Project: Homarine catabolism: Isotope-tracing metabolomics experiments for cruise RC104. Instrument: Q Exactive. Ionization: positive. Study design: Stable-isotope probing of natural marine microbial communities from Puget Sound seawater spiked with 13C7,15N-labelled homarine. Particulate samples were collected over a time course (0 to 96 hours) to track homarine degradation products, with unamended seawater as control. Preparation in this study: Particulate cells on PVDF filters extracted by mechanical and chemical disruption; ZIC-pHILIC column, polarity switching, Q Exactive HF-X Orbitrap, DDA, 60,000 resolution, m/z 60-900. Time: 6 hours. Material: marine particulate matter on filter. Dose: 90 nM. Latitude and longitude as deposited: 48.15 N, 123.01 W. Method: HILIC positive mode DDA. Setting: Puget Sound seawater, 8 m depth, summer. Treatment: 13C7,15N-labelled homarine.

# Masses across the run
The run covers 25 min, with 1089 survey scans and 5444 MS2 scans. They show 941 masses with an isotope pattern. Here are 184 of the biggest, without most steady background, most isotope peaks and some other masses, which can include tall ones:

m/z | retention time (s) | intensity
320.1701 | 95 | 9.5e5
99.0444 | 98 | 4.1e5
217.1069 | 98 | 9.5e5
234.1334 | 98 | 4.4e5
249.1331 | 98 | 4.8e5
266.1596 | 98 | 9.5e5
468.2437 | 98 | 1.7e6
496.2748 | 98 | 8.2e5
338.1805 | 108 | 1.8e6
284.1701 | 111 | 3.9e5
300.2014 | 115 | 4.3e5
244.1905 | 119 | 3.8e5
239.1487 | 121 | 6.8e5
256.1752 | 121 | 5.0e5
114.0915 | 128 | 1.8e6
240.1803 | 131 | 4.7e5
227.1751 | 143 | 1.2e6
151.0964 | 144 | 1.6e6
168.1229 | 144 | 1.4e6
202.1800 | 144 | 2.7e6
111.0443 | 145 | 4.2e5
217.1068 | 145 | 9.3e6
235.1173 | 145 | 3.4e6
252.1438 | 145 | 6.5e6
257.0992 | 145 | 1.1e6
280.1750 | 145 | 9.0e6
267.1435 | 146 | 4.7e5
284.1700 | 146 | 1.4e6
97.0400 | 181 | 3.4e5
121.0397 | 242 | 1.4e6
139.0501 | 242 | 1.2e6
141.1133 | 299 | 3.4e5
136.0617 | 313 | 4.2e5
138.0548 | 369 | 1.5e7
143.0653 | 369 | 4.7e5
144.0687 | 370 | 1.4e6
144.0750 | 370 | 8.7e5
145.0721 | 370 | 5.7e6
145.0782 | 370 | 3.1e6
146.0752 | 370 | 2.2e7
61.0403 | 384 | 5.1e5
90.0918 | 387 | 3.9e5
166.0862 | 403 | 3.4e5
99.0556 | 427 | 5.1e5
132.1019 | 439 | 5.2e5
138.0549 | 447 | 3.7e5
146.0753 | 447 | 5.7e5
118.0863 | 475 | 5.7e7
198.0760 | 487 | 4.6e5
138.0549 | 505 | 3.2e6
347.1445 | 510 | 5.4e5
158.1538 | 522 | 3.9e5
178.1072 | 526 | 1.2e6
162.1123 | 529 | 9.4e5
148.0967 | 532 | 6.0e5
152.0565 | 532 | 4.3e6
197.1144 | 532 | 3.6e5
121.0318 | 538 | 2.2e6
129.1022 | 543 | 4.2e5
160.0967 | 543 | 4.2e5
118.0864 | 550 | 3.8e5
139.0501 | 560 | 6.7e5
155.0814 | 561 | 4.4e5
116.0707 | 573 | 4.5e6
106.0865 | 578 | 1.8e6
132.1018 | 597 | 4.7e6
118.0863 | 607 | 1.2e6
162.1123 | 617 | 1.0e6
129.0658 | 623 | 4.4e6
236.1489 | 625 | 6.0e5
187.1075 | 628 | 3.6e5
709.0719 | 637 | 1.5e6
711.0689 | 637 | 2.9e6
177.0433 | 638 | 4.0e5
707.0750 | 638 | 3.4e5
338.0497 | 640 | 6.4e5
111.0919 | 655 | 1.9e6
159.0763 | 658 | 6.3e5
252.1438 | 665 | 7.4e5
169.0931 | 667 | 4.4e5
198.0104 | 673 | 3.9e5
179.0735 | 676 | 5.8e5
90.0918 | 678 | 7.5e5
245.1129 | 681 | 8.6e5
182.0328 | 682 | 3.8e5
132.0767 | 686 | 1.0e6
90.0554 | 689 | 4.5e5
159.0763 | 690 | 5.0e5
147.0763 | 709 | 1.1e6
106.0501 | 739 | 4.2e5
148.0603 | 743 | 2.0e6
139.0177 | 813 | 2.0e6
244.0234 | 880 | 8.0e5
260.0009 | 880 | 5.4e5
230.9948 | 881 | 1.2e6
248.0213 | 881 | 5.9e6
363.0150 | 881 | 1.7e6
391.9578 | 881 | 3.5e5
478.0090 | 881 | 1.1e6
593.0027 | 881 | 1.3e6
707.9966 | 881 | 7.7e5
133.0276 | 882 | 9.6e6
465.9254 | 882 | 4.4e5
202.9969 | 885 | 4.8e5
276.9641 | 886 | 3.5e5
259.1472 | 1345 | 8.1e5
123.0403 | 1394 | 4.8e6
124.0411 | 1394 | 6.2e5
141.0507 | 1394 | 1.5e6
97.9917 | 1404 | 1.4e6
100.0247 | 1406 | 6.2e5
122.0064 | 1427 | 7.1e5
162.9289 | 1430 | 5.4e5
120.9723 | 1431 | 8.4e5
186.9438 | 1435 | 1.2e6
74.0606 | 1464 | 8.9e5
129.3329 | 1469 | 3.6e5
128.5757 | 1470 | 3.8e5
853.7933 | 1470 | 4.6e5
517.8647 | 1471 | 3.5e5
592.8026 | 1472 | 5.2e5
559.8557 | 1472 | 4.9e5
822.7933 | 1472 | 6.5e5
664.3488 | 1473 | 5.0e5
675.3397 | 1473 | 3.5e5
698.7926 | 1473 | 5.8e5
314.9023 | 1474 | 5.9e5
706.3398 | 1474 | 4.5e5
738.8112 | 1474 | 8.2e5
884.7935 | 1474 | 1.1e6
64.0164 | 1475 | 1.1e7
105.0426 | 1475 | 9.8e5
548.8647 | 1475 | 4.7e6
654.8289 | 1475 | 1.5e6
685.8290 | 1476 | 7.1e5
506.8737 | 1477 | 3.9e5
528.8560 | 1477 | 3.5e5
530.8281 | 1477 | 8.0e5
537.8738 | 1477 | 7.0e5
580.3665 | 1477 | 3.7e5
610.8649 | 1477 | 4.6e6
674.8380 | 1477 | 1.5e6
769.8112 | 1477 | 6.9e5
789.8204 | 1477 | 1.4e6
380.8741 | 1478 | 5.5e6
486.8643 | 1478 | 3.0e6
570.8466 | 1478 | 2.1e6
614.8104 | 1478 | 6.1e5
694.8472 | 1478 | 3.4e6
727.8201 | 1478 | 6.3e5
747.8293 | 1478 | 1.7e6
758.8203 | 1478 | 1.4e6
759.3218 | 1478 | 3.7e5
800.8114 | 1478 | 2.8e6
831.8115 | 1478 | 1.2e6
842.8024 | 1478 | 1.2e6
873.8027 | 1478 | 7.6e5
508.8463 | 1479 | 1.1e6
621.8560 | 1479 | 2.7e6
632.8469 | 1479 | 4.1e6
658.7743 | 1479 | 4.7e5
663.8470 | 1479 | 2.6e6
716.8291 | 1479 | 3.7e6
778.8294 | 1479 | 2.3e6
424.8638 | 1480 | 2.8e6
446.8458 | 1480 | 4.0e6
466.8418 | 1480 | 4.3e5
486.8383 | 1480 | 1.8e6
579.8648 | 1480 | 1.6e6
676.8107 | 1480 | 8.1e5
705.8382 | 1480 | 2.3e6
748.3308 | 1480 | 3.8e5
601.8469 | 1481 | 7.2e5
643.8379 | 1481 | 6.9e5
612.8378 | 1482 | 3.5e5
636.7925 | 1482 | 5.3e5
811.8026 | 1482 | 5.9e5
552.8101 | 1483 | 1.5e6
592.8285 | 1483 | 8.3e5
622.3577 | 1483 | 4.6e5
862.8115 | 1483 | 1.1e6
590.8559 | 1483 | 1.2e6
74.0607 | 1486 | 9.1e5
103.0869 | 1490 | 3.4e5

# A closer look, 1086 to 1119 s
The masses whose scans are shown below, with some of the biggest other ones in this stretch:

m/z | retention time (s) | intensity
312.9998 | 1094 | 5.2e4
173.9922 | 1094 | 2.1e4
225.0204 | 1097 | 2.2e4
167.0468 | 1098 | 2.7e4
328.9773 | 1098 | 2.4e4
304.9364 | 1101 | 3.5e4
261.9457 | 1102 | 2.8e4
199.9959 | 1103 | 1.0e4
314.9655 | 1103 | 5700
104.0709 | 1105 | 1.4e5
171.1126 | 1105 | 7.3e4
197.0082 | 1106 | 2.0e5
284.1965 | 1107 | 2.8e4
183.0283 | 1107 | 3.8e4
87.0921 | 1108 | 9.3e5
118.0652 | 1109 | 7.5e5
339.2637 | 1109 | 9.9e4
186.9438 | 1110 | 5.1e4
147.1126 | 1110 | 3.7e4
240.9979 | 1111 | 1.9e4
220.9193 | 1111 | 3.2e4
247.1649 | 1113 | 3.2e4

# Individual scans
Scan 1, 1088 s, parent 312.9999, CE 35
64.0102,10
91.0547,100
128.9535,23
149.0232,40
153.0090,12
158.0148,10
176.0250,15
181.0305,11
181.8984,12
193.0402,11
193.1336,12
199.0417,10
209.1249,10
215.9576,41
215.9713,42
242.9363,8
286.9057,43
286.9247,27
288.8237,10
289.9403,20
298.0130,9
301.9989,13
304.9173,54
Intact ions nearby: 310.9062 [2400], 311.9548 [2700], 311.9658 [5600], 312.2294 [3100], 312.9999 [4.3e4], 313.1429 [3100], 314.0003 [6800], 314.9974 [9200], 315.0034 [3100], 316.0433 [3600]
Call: By mass alone: 149.0232 C8H5O3+, 91.0547 C7H7+. Often a marker: 149.0232 (phthalate), 91.0547 (benzyl or tropylium); isomers are possible. No confident formula. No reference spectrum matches.

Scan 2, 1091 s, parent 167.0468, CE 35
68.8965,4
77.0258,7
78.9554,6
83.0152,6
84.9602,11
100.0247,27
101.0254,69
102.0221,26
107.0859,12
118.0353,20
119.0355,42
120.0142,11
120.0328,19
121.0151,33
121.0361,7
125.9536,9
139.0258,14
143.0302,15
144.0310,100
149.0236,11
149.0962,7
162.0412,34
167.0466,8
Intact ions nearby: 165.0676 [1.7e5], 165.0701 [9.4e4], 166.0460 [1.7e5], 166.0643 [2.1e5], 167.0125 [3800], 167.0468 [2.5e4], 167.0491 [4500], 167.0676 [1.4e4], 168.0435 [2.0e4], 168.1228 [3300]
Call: No confident formula. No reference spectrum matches.

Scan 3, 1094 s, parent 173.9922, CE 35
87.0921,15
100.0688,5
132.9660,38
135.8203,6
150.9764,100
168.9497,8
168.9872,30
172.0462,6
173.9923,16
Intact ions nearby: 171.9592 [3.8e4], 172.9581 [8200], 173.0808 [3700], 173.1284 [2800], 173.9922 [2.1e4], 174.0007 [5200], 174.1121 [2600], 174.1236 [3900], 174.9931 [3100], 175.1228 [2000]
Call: Likely inorganic or metal-containing ion.

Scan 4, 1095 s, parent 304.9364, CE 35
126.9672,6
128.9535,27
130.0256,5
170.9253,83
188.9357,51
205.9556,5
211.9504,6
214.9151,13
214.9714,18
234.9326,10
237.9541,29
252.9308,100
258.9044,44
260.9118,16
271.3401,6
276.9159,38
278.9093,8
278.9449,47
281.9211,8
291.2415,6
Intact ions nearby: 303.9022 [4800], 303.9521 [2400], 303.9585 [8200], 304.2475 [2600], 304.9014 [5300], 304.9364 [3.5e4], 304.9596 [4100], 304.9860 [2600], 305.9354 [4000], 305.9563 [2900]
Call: Likely inorganic or metal-containing ion.

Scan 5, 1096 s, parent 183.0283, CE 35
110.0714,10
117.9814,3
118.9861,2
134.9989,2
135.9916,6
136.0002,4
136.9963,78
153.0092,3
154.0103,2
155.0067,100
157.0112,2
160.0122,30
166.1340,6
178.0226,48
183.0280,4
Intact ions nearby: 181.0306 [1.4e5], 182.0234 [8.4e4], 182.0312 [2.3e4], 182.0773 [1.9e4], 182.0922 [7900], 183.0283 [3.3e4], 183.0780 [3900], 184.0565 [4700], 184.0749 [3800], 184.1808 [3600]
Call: No confident formula. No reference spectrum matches.

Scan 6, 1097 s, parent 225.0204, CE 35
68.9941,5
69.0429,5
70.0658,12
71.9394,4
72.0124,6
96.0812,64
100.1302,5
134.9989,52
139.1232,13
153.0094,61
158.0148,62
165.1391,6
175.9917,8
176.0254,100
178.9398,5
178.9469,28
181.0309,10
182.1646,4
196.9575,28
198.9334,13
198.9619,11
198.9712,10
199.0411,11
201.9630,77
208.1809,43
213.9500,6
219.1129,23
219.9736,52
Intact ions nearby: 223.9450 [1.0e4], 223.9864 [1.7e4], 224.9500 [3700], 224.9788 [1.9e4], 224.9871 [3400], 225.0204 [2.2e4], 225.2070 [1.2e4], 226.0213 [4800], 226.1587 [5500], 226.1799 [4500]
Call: No confident formula. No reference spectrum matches. The spectrum may be mixed.

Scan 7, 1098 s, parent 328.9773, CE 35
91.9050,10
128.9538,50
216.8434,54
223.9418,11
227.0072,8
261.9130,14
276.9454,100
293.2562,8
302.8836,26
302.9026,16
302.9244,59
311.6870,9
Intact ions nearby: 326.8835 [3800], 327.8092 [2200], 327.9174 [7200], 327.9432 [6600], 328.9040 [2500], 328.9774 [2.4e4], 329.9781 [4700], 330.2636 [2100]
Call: Likely inorganic or metal-containing ion.

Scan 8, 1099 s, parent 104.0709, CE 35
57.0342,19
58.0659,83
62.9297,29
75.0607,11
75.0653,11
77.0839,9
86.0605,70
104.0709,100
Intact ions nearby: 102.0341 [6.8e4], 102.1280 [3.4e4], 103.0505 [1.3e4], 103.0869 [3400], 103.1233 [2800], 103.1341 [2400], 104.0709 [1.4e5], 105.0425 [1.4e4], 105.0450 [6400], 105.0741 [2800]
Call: Tentatively 3-aminoisobutanoic acid, CC(CN)C(=O)O or a related isomer (C4H9NO2, [M+H]+).
Ranked candidates for C4H9NO2 [M+H]+:
  3-aminoisobutanoic acid, CC(CN)C(=O)O: 35%
  other: 65%
Fragment ions:
  57.0342 C3H5O+ (CH5NO lost)
  58.0659 C3H8N+ (CH2O2 lost)
  86.0605 C4H8NO+ (H2O lost)
  104.0709 C4H10NO2+ precursor

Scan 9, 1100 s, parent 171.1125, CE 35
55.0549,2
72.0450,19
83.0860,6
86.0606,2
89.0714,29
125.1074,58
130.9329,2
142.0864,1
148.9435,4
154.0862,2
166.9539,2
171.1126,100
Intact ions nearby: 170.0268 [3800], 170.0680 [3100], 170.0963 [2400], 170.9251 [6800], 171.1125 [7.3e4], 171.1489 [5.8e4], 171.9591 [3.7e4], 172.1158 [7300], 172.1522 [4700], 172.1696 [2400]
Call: Likely formula C8H14N2O2 ([M+H]+, ion C8H15N2O2+). Class: Carboxylic acids and derivatives. The spectrum may be mixed.
Fragment ions:
  72.0450 C3H6NO+ (C5H9NO lost)
  83.0860 C6H11+ (C2H4N2O2 lost)
  89.0714 C3H9N2O+ (C5H6O lost)
  125.1074 C7H13N2+ (CH2O2 lost)
  171.1126 C8H15N2O2+ precursor

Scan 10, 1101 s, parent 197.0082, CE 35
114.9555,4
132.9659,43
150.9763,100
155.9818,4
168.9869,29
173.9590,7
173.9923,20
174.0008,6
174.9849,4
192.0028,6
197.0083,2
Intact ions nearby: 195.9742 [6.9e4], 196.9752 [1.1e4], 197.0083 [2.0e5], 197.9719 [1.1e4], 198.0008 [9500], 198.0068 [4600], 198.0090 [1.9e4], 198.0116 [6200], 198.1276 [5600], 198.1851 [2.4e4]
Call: Likely inorganic or metal-containing ion.

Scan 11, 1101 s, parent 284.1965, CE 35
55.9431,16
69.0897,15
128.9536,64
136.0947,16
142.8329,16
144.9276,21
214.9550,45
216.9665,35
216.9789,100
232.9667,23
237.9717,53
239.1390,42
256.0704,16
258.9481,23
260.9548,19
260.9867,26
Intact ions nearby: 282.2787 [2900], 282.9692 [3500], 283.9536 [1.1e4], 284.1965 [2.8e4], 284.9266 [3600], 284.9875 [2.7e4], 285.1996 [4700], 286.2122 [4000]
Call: Likely inorganic or metal-containing ion. This scan alone may not settle the call.

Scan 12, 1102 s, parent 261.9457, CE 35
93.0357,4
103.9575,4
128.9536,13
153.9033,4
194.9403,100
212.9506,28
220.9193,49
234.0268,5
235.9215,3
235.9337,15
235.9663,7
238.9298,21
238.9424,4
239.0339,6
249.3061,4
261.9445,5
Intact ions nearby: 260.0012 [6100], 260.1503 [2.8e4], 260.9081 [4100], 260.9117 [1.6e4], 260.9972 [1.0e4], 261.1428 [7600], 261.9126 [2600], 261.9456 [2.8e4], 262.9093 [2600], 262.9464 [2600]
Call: Likely inorganic or metal-containing ion.

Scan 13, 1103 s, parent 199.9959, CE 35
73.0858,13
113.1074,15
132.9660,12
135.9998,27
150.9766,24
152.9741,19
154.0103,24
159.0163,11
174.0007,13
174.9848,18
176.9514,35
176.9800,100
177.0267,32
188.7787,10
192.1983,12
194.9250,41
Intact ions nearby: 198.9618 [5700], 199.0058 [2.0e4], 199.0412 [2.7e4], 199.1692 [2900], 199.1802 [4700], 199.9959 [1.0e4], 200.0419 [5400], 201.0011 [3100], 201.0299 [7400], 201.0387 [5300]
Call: Likely inorganic or metal-containing ion.

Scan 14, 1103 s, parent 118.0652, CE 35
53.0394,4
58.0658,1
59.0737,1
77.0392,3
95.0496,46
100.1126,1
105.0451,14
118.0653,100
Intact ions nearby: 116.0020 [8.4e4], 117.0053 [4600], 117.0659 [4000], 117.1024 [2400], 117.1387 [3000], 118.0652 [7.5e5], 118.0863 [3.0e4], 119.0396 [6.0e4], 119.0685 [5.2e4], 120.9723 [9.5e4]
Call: Tentative composition C8H8N+.

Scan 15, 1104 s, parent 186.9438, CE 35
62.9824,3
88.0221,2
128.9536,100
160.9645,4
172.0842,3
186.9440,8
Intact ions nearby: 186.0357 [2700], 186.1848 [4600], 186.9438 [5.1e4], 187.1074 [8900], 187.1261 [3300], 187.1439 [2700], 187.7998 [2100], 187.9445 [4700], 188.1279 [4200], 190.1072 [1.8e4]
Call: Likely inorganic or metal-containing ion.

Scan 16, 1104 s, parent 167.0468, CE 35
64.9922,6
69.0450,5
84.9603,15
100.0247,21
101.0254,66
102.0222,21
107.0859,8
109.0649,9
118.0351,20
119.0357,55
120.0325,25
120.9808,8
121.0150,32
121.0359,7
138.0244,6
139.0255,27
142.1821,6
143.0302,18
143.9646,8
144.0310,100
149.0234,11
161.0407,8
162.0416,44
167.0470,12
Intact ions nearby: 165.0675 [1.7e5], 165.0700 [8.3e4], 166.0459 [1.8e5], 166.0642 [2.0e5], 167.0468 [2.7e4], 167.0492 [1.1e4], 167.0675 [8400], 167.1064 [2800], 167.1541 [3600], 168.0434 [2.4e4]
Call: Tentative composition C5H12O4P+. Another ion of the same compound would help confirm this. Some main peaks are unassigned, so the spectrum may be mixed.

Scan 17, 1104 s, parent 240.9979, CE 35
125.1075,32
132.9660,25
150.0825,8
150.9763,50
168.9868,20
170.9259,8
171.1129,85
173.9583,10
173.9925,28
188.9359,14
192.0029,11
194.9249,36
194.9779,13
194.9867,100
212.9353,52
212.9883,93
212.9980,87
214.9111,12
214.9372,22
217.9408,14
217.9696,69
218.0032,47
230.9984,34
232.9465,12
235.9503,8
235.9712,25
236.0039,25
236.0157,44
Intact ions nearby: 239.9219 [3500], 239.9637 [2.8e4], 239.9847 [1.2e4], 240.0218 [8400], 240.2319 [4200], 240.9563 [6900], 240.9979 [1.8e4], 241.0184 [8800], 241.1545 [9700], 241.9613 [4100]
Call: No confident formula. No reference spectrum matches. The spectrum may be mixed.

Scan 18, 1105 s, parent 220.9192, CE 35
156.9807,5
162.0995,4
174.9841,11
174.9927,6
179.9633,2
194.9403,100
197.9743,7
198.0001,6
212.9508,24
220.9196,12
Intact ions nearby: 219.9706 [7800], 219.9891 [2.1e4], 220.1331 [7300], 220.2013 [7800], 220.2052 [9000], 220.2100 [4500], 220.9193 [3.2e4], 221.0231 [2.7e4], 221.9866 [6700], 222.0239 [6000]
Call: Likely inorganic or metal-containing ion. The spectrum may be mixed.

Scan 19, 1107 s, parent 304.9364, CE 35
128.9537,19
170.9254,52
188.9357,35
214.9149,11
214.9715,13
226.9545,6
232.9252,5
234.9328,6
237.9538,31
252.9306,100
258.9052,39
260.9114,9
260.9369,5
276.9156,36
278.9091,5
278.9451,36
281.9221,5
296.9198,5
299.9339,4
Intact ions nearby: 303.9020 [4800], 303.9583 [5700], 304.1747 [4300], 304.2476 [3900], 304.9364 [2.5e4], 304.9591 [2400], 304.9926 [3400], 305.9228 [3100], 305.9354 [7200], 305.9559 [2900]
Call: Likely inorganic or metal-containing ion.

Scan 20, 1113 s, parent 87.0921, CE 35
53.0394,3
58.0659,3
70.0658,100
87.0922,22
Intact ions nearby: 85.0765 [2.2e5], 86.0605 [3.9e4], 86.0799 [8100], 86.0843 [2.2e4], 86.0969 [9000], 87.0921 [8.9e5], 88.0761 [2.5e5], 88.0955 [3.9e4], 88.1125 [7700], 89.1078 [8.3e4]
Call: Likely formula C4H10N2 ([M+H]+, ion C4H11N2+).
Ranked candidates for C4H10N2 [M+H]+:
  2-methylprop-1-ene-1,1-diamine, CC(C)=C(N)N: 11%
  1-imino-2-methylpropan-2-amine, CC(C)(N)C=N: 4%
  but-3-ene-1,1-diamine, C=CCC(N)N: 4%
  2-(methylideneamino)propan-2-amine, C=NC(C)(C)N: 4%
  pyrrolidin-3-amine, NC1CCNC1: 3%
  other: 74%
Fragment ions:
  70.0658 C4H8N+ (NH3 lost)
  87.0922 C4H11N2+ precursor

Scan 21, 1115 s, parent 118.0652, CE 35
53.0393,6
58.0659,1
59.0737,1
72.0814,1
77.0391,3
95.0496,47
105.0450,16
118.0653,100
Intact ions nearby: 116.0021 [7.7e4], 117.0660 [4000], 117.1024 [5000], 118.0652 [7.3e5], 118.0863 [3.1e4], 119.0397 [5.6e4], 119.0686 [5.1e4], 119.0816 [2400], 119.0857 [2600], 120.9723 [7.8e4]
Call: Tentative composition C8H8N+.

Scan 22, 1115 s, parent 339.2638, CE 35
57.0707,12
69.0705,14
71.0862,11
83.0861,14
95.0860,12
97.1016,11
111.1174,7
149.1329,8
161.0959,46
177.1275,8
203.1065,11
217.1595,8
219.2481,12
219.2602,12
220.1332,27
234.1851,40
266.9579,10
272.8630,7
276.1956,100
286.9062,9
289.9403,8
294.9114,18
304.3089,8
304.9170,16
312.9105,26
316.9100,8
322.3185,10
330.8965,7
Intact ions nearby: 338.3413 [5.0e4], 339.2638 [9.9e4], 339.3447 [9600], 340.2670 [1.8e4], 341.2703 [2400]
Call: By mass alone: 149.1329 C11H17+, 111.1174 C8H15+, 97.1016 C7H13+, 95.0860 C7H11+, 83.0861 C6H11+. No confident formula. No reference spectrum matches.

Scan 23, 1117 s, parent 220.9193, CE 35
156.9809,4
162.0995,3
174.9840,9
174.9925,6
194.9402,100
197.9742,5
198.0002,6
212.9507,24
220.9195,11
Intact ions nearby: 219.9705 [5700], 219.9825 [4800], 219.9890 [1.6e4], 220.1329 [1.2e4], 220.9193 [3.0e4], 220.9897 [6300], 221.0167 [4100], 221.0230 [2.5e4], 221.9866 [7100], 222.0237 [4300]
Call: Likely inorganic or metal-containing ion. The spectrum may be mixed.

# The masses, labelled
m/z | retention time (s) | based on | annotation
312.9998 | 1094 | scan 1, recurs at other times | unassigned (perhaps background, or a peak's tail)
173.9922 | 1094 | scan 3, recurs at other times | probably an inorganic or metal-containing ion (perhaps background, or a peak's tail)
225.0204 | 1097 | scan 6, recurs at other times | unassigned (perhaps background, or a peak's tail)
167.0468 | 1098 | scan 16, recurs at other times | tentatively C5H12O4P+ (the spectrum may be mixed) (perhaps background, or a peak's tail)
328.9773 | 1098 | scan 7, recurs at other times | probably an inorganic or metal-containing ion (perhaps background, or a peak's tail)
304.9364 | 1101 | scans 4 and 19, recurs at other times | probably an inorganic or metal-containing ion (perhaps background, or a peak's tail)
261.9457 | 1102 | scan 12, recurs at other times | probably an inorganic or metal-containing ion (perhaps background, or a peak's tail)
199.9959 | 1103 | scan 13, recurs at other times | probably an inorganic or metal-containing ion (perhaps background, or a peak's tail)
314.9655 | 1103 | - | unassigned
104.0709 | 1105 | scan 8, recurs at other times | tentatively 3-aminoisobutanoic acid or an isomer, C4H9NO2 [M+H]+ (perhaps background, or a peak's tail)
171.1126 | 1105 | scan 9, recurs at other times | probably C8H14N2O2 [M+H]+ (the spectrum may be mixed) (perhaps background, or a peak's tail)
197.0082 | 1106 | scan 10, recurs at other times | probably an inorganic or metal-containing ion (perhaps background, or a peak's tail)
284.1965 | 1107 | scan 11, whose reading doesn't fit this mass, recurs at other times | unassigned (perhaps background, or a peak's tail)
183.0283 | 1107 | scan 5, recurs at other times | unassigned (perhaps background, or a peak's tail)
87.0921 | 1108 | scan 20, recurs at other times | probably C4H10N2 [M+H]+ (perhaps background, or a peak's tail)
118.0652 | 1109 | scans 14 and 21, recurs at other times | tentatively C8H8N+ (perhaps background, or a peak's tail)
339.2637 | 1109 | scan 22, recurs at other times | unassigned (perhaps background, or a peak's tail)
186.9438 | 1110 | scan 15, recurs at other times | probably an inorganic or metal-containing ion (perhaps background, or a peak's tail)
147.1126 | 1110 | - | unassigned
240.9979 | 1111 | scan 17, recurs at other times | unassigned (perhaps background, or a peak's tail)
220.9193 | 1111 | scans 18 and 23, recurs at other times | probably an inorganic or metal-containing ion (perhaps background, or a peak's tail)
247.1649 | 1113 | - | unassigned